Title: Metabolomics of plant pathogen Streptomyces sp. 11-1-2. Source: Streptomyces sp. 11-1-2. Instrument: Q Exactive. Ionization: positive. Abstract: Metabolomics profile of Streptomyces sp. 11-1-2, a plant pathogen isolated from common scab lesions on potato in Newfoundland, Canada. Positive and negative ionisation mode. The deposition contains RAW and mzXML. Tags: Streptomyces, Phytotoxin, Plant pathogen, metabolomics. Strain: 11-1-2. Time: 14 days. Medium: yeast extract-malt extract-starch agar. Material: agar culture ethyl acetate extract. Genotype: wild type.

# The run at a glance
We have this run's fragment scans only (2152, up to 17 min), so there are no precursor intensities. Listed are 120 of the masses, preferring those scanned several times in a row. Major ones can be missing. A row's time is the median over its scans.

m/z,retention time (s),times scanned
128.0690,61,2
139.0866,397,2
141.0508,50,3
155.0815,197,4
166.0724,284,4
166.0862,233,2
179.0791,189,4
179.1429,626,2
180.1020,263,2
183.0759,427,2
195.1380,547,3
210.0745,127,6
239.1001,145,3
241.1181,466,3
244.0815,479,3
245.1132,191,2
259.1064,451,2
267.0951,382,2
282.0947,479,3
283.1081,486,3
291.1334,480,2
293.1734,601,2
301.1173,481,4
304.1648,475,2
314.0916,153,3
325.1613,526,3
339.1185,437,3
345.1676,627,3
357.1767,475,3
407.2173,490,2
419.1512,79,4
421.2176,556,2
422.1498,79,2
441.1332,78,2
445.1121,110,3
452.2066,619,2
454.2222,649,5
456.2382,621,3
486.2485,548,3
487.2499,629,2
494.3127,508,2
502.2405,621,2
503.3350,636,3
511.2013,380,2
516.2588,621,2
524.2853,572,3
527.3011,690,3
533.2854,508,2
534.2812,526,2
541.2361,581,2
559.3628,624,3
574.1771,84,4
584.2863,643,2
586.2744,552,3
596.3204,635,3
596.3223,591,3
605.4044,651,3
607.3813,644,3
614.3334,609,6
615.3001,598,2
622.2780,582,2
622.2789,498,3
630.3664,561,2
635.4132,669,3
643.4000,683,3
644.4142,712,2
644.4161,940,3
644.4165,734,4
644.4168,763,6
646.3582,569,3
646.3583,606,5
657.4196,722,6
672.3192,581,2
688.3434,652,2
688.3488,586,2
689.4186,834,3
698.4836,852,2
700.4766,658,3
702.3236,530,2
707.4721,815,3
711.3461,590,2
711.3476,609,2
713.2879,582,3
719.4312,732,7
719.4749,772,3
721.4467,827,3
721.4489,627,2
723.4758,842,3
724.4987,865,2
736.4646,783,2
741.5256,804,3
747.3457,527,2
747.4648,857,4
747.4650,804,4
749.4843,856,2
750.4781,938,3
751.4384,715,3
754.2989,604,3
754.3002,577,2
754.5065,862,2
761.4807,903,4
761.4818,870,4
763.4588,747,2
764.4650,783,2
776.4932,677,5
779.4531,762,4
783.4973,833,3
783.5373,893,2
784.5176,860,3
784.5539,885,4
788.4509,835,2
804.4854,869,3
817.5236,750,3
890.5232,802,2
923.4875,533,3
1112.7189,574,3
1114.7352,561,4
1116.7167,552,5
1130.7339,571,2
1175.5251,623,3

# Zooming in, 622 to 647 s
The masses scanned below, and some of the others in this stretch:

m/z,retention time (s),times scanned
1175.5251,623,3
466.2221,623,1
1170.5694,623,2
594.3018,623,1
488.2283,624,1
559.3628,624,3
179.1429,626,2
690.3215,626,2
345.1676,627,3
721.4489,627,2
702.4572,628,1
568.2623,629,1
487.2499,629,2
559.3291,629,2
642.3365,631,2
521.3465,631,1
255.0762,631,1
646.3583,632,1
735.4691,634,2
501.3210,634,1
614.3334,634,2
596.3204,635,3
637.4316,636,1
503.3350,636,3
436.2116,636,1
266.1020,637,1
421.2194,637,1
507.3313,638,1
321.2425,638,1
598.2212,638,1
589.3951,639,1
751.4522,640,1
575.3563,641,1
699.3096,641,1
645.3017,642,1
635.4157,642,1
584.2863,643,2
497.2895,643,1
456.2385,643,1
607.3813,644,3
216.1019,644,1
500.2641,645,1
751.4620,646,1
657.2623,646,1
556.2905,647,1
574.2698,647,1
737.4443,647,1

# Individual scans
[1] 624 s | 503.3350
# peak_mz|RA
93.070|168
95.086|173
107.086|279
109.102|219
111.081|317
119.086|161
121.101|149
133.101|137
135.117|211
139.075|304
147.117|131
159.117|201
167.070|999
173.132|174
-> Tentative composition C30H47O6+.
Peak assignments: m/z 93.070 C7H9+ | m/z 95.086 C7H11+ | m/z 107.086 C8H11+ | m/z 109.102 C8H13+ | m/z 111.081 C7H11O+ | m/z 119.086 C9H11+ | m/z 121.101 C9H13+ | m/z 133.101 C10H13+ | m/z 135.117 C10H15+ | m/z 139.075 C8H11O2+ | m/z 147.117 C11H15+ | m/z 159.117 C12H15+ | m/z 167.070 C9H11O3+ | m/z 173.132 C13H17+

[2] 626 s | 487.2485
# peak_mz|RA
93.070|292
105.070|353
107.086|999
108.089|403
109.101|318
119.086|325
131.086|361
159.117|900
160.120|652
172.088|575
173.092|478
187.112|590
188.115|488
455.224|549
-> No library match. No confident formula. Neutral losses: CH4O to 455.224. Low-mass fragments fit 159.117 C12H15+, 131.086 C10H11+, 119.086 C9H11+, 109.101 C8H13+, 107.086 C8H11+, 105.070 C8H9+, 93.070 C7H9+.

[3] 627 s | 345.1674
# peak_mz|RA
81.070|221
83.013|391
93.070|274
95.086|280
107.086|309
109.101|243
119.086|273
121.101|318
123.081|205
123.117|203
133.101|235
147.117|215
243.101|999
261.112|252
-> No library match. Tentative formulas, best first: C18H26NaO5+, score 0.17. Low-mass fragments fit 147.117 C11H15+, 133.101 C10H13+, 123.117 C9H15+, 123.081 C8H11O+, 121.101 C9H13+, 119.086 C9H11+, 109.101 C8H13+, 107.086 C8H11+, 95.086 C7H11+, 93.070 C7H9+, 83.013 C4H3O2+, 81.070 C6H9+.

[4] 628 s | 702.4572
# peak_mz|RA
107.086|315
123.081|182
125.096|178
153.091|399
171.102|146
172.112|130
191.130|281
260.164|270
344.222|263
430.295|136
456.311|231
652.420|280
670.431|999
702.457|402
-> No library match. Tentative formulas, best first: C40H64NO9+, score 0.81. If right, neutral C40H63NO9, [M+H]+. If C40H64NO9+: fragments: 670.431 C39H60NO8+, 652.420 C39H58NO7+, 456.311 C28H42NO4+, 430.295 C26H40NO4+, 344.222 C21H30NO3+, 260.164 C16H22NO2+, 172.112 C12H14N+, 171.102 C9H15O3+, 153.091 C9H13O2+, 125.096 C8H13O+, 123.081 C8H11O+, 107.086 C8H11+. Neutral losses: CH4O to 670.431.

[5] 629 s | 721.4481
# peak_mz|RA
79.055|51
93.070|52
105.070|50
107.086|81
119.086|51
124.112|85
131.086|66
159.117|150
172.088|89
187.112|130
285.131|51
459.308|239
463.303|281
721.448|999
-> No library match. Tentative formulas, best first: C35H65N2O13+, score 0.67. If right, neutral C35H64N2O13, [M+H]+. If C35H65N2O13+: fragment formulas: 463.303 C22H43N2O8+, 459.308 C23H43N2O7+, 187.112 C13H15O+, 159.117 C12H15+, 131.086 C10H11+, 124.112 C8H14N+, 119.086 C9H11+, 107.086 C8H11+, 105.070 C8H9+, 93.070 C7H9+, 79.055 C6H7+.

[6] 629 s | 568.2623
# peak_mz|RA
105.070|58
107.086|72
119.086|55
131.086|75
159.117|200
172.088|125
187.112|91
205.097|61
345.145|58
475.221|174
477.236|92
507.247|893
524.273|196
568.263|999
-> Likely formula C28H39N3O8 ([M+Na]+, ion C28H39N3NaO8+).
Possible structures for C28H39N3O8 [M+Na]+ (probability): COC1C=CC=C(C)C(=O)NC2=CC(=O)C(N)=C(CC(C)CC(OC)C(O)C(C)C=C(C)C1OC(N)=O)C2=O (0.15) | not listed (0.85)
Peak assignments: m/z 105.070 C8H9+ | m/z 107.086 C8H11+ | m/z 119.086 C9H11+ | m/z 131.086 C10H11+ | m/z 159.117 C12H15+ | m/z 172.088 C12H12O+• | m/z 187.112 C13H15O+ | m/z 205.097 C11H13N2O2+ | m/z 345.145 C18H21N2O5+ | m/z 475.221 C26H32N2NaO5+ (loss of C2H7NO3) | m/z 477.236 C26H34N2NaO5+ (loss of C2H5NO3) | m/z 507.247 C27H36N2NaO6+ (loss of CH3NO2) | m/z 524.273 C27H39N3NaO6+ (loss of CO2) | m/z 568.263 C28H39N3NaO8+ precursor

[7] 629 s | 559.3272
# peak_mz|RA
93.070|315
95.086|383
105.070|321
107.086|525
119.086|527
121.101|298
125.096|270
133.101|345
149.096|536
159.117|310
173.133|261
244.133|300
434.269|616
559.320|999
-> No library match. No confident formula. Low-mass fragments fit 173.133 C13H17+, 159.117 C12H15+, 149.096 C10H13O+, 133.101 C10H13+, 125.096 C8H13O+, 121.101 C9H13+, 119.086 C9H11+, 107.086 C8H11+, 105.070 C8H9+, 95.086 C7H11+, 93.070 C7H9+.

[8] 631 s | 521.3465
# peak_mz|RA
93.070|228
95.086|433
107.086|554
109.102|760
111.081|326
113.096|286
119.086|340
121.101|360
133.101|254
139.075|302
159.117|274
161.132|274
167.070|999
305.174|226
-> Tentative composition C30H49O7+.
Peak assignments: m/z 93.070 C7H9+ | m/z 95.086 C7H11+ | m/z 107.086 C8H11+ | m/z 109.102 C8H13+ | m/z 111.081 C7H11O+ | m/z 113.096 C7H13O+ | m/z 119.086 C9H11+ | m/z 121.101 C9H13+ | m/z 133.101 C10H13+ | m/z 139.075 C8H11O2+ | m/z 159.117 C12H15+ | m/z 161.132 C12H17+ | m/z 167.070 C9H11O3+ | m/z 305.174 C18H25O4+

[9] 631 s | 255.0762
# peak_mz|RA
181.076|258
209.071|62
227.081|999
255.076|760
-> Likely formula C14H10N2O3 ([M+H]+, ion C14H11N2O3+).
Possible structures for C14H10N2O3 [M+H]+ (probability): 9H-Pyrido(3,4-b)indole-3-carboxylic acid, 1-acetyl-, CC(=O)c1nc(C(=O)O)cc2c1[nH]c1ccccc12 (0.15) | O=C(O)c1cc2c([nH]c3ccccc32)c(C=CO)n1 (in silico) (0.05) | 5-methyl-4-oxo-1H-1,10-phenanthroline-2-carboxylic acid, Cc1cc2cccnc2c2[nH]c(C(=O)O)cc(=O)c12 (0.03) | not listed (0.77)
Peak assignments: m/z 181.076 C12H9N2+ (loss of C2H2O3) | m/z 209.071 C13H9N2O+ (loss of CH2O2) | m/z 227.081 C13H11N2O2+ (loss of CO) | m/z 255.076 C14H11N2O3+ precursor

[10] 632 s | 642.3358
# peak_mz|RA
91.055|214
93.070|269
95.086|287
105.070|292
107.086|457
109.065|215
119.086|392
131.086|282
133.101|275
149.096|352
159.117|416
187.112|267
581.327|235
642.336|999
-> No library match. No confident formula. Low-mass fragments fit 159.117 C12H15+, 149.096 C10H13O+, 133.101 C10H13+, 131.086 C10H11+, 119.086 C9H11+, 109.065 C7H9O+, 107.086 C8H11+, 105.070 C8H9+, 95.086 C7H11+, 93.070 C7H9+, 91.055 C7H7+. Possible markers: 91.055 (benzyl or tropylium).

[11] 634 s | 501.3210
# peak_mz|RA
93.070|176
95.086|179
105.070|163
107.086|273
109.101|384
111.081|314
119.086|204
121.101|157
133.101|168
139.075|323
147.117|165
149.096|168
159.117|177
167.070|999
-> Ion formula C30H45O6+; adduct and structure open.
Peak assignments: m/z 93.070 C7H9+ | m/z 95.086 C7H11+ | m/z 105.070 C8H9+ | m/z 107.086 C8H11+ | m/z 109.101 C8H13+ | m/z 111.081 C7H11O+ | m/z 119.086 C9H11+ | m/z 121.101 C9H13+ | m/z 133.101 C10H13+ | m/z 139.075 C8H11O2+ | m/z 147.117 C11H15+ | m/z 149.096 C10H13O+ | m/z 159.117 C12H15+ | m/z 167.070 C9H11O3+

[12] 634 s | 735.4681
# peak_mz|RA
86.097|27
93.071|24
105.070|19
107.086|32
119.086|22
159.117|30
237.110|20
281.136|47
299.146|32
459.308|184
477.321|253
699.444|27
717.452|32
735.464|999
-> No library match. No confident formula. Low-mass fragments fit 159.117 C12H15+, 119.086 C9H11+, 107.086 C8H11+, 105.070 C8H9+, 86.097 C5H12N+.

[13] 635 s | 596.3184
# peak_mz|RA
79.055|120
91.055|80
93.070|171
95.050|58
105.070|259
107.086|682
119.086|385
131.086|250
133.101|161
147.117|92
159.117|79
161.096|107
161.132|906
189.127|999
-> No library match. Tentative formulas, best first: C29H46N3O10+, score 0.14. Low-mass fragments fit 161.132 C12H17+, 159.117 C12H15+, 147.117 C11H15+, 133.101 C10H13+, 131.086 C10H11+, 119.086 C9H11+, 107.086 C8H11+, 105.070 C8H9+, 95.050 C6H7O+, 93.070 C7H9+, 91.055 C7H7+, 79.055 C6H7+.

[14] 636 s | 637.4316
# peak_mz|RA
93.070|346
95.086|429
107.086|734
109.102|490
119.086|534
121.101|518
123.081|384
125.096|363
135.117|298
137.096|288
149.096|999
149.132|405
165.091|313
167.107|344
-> Tentative composition C36H61O9+.
Peak assignments: m/z 93.070 C7H9+ | m/z 95.086 C7H11+ | m/z 107.086 C8H11+ | m/z 109.102 C8H13+ | m/z 119.086 C9H11+ | m/z 121.101 C9H13+ | m/z 123.081 C8H11O+ | m/z 125.096 C8H13O+ | m/z 135.117 C10H15+ | m/z 137.096 C9H13O+ | m/z 149.096 C10H13O+ | m/z 149.132 C11H17+ | m/z 165.091 C10H13O2+ | m/z 167.107 C10H15O2+

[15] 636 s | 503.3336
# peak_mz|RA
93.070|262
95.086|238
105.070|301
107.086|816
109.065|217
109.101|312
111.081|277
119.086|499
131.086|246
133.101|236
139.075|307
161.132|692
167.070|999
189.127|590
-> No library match. Tentative formulas, best first: C26H51N2O3S2+, score 0.17; C25H47N2O8+, score 0.08. Low-mass fragments fit 161.132 C12H17+, 133.101 C10H13+, 131.086 C10H11+, 119.086 C9H11+, 111.081 C7H11O+, 109.101 C8H13+, 109.065 C7H9O+, 107.086 C8H11+, 105.070 C8H9+, 95.086 C7H11+, 93.070 C7H9+.

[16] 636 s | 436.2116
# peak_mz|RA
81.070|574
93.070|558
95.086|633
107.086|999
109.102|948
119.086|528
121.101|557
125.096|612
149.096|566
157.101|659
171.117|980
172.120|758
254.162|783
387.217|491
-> Tentative composition C26H30NO5+. Another ion of the same compound would help confirm this.
Peak assignments: m/z 81.070 C6H9+ | m/z 93.070 C7H9+ | m/z 95.086 C7H11+ | m/z 107.086 C8H11+ | m/z 109.102 C8H13+ | m/z 119.086 C9H11+ | m/z 121.101 C9H13+ | m/z 125.096 C8H13O+ | m/z 149.096 C10H13O+ | m/z 157.101 C12H13+ | m/z 171.117 C13H15+

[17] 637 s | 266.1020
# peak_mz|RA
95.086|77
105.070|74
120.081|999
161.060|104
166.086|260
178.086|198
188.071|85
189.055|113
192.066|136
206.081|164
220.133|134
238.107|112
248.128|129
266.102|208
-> Likely formula C13H15NO5 ([M+H]+, ion C13H16NO5+). Class: Carboxylic acids and derivatives.
Possible structures for C13H15NO5 [M+H]+ (probability): N-succinyl-phenylalanine, O=C(O)CCC(=O)NC(Cc1ccccc1)C(=O)O (0.29) | not listed (0.71)
Peak assignments: m/z 95.086 C7H11+ | m/z 105.070 C8H9+ | m/z 120.081 C8H10N+ | m/z 161.060 C10H9O2+ | m/z 166.086 C9H12NO2+ | m/z 178.086 C10H12NO2+ (loss of C3H4O3) | m/z 188.071 C11H10NO2+ (loss of C2H6O3) | m/z 189.055 C11H9O3+ (loss of C2H7NO2) | m/z 192.066 C10H10NO3+ (loss of C3H6O2) | m/z 206.081 C11H12NO3+ (loss of C2H4O2) | m/z 238.107 C12H16NO4+ (loss of CO) | m/z 266.102 C13H16NO5+ precursor

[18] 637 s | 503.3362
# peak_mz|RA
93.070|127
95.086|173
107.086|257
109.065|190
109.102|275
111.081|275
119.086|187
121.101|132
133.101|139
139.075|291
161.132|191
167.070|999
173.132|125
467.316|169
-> Tentative composition C30H47O6+.
Peak assignments: m/z 93.070 C7H9+ | m/z 95.086 C7H11+ | m/z 107.086 C8H11+ | m/z 109.065 C7H9O+ | m/z 109.102 C8H13+ | m/z 111.081 C7H11O+ | m/z 119.086 C9H11+ | m/z 121.101 C9H13+ | m/z 133.101 C10H13+ | m/z 139.075 C8H11O2+ | m/z 161.132 C12H17+ | m/z 167.070 C9H11O3+ | m/z 173.132 C13H17+ | m/z 467.316 C30H43O4+ (loss of 2 H2O)

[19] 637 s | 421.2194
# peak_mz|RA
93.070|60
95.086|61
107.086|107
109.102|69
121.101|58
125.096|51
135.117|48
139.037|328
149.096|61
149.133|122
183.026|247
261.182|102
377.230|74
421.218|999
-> [M+Na]+ of C21H34O7; a weak lead is Neorustmicin B, CCC1OC(=O)C(C)C(=O)C2(O)COC(OC)(CC(C)CC(C)=CC1(C)O)C2 or something close to it.
Possible structures for C21H34O7 [M+Na]+ (probability): Neorustmicin B, CCC1OC(=O)C(C)C(=O)C2(O)COC(OC)(CC(C)CC(C)=CC1(C)O)C2 (0.24) | not listed (0.76)
Peak assignments: m/z 93.070 C7H9+ | m/z 95.086 C7H11+ | m/z 107.086 C8H11+ | m/z 109.102 C8H13+ | m/z 121.101 C9H13+ | m/z 125.096 C8H13O+ | m/z 135.117 C10H15+ | m/z 139.037 C5H8NaO3+ | m/z 149.096 C10H13O+ | m/z 149.133 C11H17+ | m/z 183.026 C6H8NaO5+ | m/z 261.182 C15H26NaO2+ | m/z 377.230 C20H34NaO5+ (loss of CO2) | m/z 421.218 C21H34NaO7+ precursor

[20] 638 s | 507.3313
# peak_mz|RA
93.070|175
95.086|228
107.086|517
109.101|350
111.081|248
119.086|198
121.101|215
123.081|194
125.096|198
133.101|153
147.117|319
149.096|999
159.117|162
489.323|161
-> Ion formula C29H47O7+; adduct and structure open.
Peak assignments: m/z 93.070 C7H9+ | m/z 95.086 C7H11+ | m/z 107.086 C8H11+ | m/z 109.101 C8H13+ | m/z 111.081 C7H11O+ | m/z 119.086 C9H11+ | m/z 121.101 C9H13+ | m/z 123.081 C8H11O+ | m/z 125.096 C8H13O+ | m/z 133.101 C10H13+ | m/z 147.117 C11H15+ | m/z 149.096 C10H13O+ | m/z 159.117 C12H15+

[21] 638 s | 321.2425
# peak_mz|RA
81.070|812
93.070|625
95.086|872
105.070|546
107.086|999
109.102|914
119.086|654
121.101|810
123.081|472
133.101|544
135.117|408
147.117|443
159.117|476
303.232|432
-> Ion formula C20H33O3+; adduct and structure open.
Peak assignments: m/z 81.070 C6H9+ | m/z 93.070 C7H9+ | m/z 95.086 C7H11+ | m/z 105.070 C8H9+ | m/z 107.086 C8H11+ | m/z 109.102 C8H13+ | m/z 119.086 C9H11+ | m/z 121.101 C9H13+ | m/z 123.081 C8H11O+ | m/z 133.101 C10H13+ | m/z 135.117 C10H15+ | m/z 147.117 C11H15+ | m/z 159.117 C12H15+ | m/z 303.232 C20H31O2+ (loss of H2O)

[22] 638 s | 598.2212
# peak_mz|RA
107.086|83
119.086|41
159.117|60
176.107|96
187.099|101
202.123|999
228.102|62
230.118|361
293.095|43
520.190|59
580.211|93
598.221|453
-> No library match. No confident formula. Low-mass fragments fit 159.117 C12H15+, 107.086 C8H11+.

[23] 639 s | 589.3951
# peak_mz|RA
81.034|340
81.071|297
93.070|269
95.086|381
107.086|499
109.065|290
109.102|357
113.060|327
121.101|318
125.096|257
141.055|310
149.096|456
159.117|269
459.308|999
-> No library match. No confident formula. Low-mass fragments fit 159.117 C12H15+, 149.096 C10H13O+, 141.055 C7H9O3+, 125.096 C8H13O+, 121.101 C9H13+, 113.060 C6H9O2+, 109.102 C8H13+, 109.065 C7H9O+, 107.086 C8H11+, 95.086 C7H11+, 93.070 C7H9+.

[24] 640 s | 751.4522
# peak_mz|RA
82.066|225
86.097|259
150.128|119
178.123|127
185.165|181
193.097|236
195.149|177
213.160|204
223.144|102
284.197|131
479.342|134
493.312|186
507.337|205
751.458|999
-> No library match. No confident formula. Low-mass fragments fit 150.128 C10H16N+, 86.097 C5H12N+. Possible markers: 86.097 (leucine or isoleucine immonium).

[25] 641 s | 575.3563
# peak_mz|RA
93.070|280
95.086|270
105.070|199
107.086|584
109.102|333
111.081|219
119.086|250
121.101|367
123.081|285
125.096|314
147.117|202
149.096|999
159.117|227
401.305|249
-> Tentative composition C33H51O8+. Another ion of the same compound would help confirm this.
Peak assignments: m/z 93.070 C7H9+ | m/z 95.086 C7H11+ | m/z 105.070 C8H9+ | m/z 107.086 C8H11+ | m/z 109.102 C8H13+ | m/z 111.081 C7H11O+ | m/z 119.086 C9H11+ | m/z 121.101 C9H13+ | m/z 123.081 C8H11O+ | m/z 125.096 C8H13O+ | m/z 147.117 C11H15+ | m/z 149.096 C10H13O+ | m/z 159.117 C12H15+ | m/z 401.305 C26H41O3+

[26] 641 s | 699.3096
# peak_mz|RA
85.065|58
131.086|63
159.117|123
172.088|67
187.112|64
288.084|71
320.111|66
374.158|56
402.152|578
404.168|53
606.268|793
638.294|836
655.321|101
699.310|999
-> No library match. No confident formula. Neutral losses: CO2 to 655.321. Low-mass fragments fit 159.117 C12H15+, 131.086 C10H11+.

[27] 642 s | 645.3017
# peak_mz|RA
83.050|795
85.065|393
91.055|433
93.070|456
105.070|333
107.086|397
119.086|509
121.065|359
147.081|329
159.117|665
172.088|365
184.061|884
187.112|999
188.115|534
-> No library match. Tentative formulas, best first: C33H45N2O11+, score 0.32. Low-mass fragments fit 159.117 C12H15+, 121.065 C8H9O+, 119.086 C9H11+, 107.086 C8H11+, 105.070 C8H9+, 93.070 C7H9+, 91.055 C7H7+, 85.065 C5H9O+, 83.050 C5H7O+. Possible markers: 91.055 (benzyl or tropylium).

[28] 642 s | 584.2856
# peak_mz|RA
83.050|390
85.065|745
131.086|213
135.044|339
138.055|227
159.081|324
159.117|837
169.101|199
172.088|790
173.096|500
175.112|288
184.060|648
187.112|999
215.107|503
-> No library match. Tentative formulas, best first: C32H42NO9+, score 0.80. If C32H42NO9+: fragments: 215.107 C14H15O2+, 187.112 C13H15O+, 184.060 C8H10NO4+, 175.112 C12H15O+, 173.096 C12H13O+, 169.101 C13H13+, 159.117 C12H15+, 159.081 C11H11O+, 138.055 C7H8NO2+, 135.044 C8H7O2+, 131.086 C10H11+, 85.065 C5H9O+, 83.050 C5H7O+.

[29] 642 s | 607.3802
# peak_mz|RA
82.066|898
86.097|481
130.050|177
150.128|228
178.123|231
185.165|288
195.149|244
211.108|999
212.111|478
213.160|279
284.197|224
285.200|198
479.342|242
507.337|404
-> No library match. No confident formula. Low-mass fragments fit 150.128 C10H16N+, 130.050 C5H8NO3+, 86.097 C5H12N+, 82.066 C5H8N+. Possible markers: 86.097 (leucine or isoleucine immonium).

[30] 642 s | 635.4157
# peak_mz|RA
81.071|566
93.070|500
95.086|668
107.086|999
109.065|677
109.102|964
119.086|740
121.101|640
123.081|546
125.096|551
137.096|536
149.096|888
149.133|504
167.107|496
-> Ion formula C36H59O9+; adduct and structure open.
Peak assignments: m/z 81.071 C6H9+ | m/z 93.070 C7H9+ | m/z 95.086 C7H11+ | m/z 107.086 C8H11+ | m/z 109.065 C7H9O+ | m/z 109.102 C8H13+ | m/z 119.086 C9H11+ | m/z 121.101 C9H13+ | m/z 123.081 C8H11O+ | m/z 125.096 C8H13O+ | m/z 137.096 C9H13O+ | m/z 149.096 C10H13O+ | m/z 149.133 C11H17+ | m/z 167.107 C10H15O2+

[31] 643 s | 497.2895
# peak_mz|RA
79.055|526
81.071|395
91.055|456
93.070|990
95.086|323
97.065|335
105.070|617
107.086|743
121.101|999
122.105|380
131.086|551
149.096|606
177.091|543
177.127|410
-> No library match. No confident formula. Low-mass fragments fit 149.096 C10H13O+, 131.086 C10H11+, 121.101 C9H13+, 107.086 C8H11+, 105.070 C8H9+, 97.065 C6H9O+, 95.086 C7H11+, 93.070 C7H9+, 91.055 C7H7+. Possible markers: 91.055 (benzyl or tropylium).

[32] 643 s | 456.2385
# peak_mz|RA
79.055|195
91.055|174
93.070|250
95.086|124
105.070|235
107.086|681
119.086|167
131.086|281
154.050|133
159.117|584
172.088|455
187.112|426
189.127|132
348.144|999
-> Ion formula C26H34NO6+; adduct and structure open.
Peak assignments: m/z 79.055 C6H7+ | m/z 91.055 C7H7+ | m/z 93.070 C7H9+ | m/z 95.086 C7H11+ | m/z 105.070 C8H9+ | m/z 107.086 C8H11+ | m/z 119.086 C9H11+ | m/z 131.086 C10H11+ | m/z 154.050 C7H8NO3+ | m/z 159.117 C12H15+ | m/z 172.088 C12H12O+• | m/z 187.112 C13H15O+ | m/z 189.127 C13H17O+ | m/z 348.144 C18H22NO6+

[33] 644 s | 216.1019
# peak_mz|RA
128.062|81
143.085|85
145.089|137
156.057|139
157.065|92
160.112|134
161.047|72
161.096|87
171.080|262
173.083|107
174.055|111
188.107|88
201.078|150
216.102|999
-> Likely formula C13H13NO2 ([M+H]+, ion C13H14NO2+).
Peak assignments: m/z 128.062 C10H8+• | m/z 143.085 C11H11+ (loss of C2H3NO2) | m/z 145.089 C10H11N+• | m/z 156.057 C11H8O+• | m/z 157.065 C11H9O+ (loss of C2H5NO) | m/z 160.112 C11H14N+ (loss of C2O2) | m/z 161.047 C9H7NO2+• | m/z 161.096 C11H13O+ (loss of C2HNO) | m/z 171.080 C12H11O+ (loss of CH3NO) | m/z 173.083 C11H11NO+• | m/z 174.055 C10H8NO2+ (loss of C3H6) | m/z 188.107 C12H14NO+ (loss of CO) | m/z 201.078 C12H11NO2+• | m/z 216.102 C13H14NO2+ precursor

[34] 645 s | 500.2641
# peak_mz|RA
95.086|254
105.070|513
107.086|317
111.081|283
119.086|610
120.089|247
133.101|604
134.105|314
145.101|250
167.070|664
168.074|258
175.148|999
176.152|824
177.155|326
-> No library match. No confident formula. Low-mass fragments fit 145.101 C11H13+, 133.101 C10H13+, 119.086 C9H11+, 111.081 C7H11O+, 107.086 C8H11+, 105.070 C8H9+, 95.086 C7H11+.

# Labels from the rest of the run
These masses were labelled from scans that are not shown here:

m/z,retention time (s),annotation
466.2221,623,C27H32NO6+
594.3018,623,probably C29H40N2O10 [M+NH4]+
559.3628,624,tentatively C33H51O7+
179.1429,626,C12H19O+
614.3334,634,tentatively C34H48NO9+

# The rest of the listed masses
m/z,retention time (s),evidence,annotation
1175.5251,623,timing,probably [2M+Na]+ of the molecule that gives 594.3018 (C29H40N2O10)
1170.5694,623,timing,probably [2M+NH4]+ of the molecule that gives 594.3018 (C29H40N2O10)
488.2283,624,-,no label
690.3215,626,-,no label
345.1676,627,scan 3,no label
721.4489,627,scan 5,no label
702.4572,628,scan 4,no label
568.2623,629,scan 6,probably C28H39N3O8 [M+Na]+
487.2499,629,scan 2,no label
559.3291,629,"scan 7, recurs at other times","no label (perhaps background, or a peak's tail)"
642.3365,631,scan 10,no label
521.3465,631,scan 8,tentatively C30H49O7+
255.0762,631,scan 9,probably C14H10N2O3 [M+H]+
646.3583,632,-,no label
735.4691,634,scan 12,no label
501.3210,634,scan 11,C30H45O6+
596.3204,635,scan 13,no label
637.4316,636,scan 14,tentatively C36H61O9+
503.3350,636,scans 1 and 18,tentatively C30H47O6+
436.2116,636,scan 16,tentatively C26H30NO5+
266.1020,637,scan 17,probably C13H15NO5 [M+H]+
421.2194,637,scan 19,"tentatively Neorustmicin B or an isomer, C21H34O7 [M+Na]+"
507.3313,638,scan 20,C29H47O7+
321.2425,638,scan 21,C20H33O3+
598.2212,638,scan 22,no label
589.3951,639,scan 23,no label
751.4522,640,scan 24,no label
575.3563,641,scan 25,tentatively C33H51O8+
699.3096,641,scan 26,no label
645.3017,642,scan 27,no label
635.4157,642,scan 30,C36H59O9+
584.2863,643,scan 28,no label
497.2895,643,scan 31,no label
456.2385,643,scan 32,C26H34NO6+
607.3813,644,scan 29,no label
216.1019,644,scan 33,probably C13H13NO2 [M+H]+
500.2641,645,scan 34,no label
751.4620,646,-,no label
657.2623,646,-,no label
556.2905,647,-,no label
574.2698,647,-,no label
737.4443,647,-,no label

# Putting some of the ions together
- At 623 s, 3 masses probably come from one molecule, C29H40N2O10: 594.3018 [M+NH4]+, 1175.5251 [2M+Na]+ and 1170.5694 [2M+NH4]+.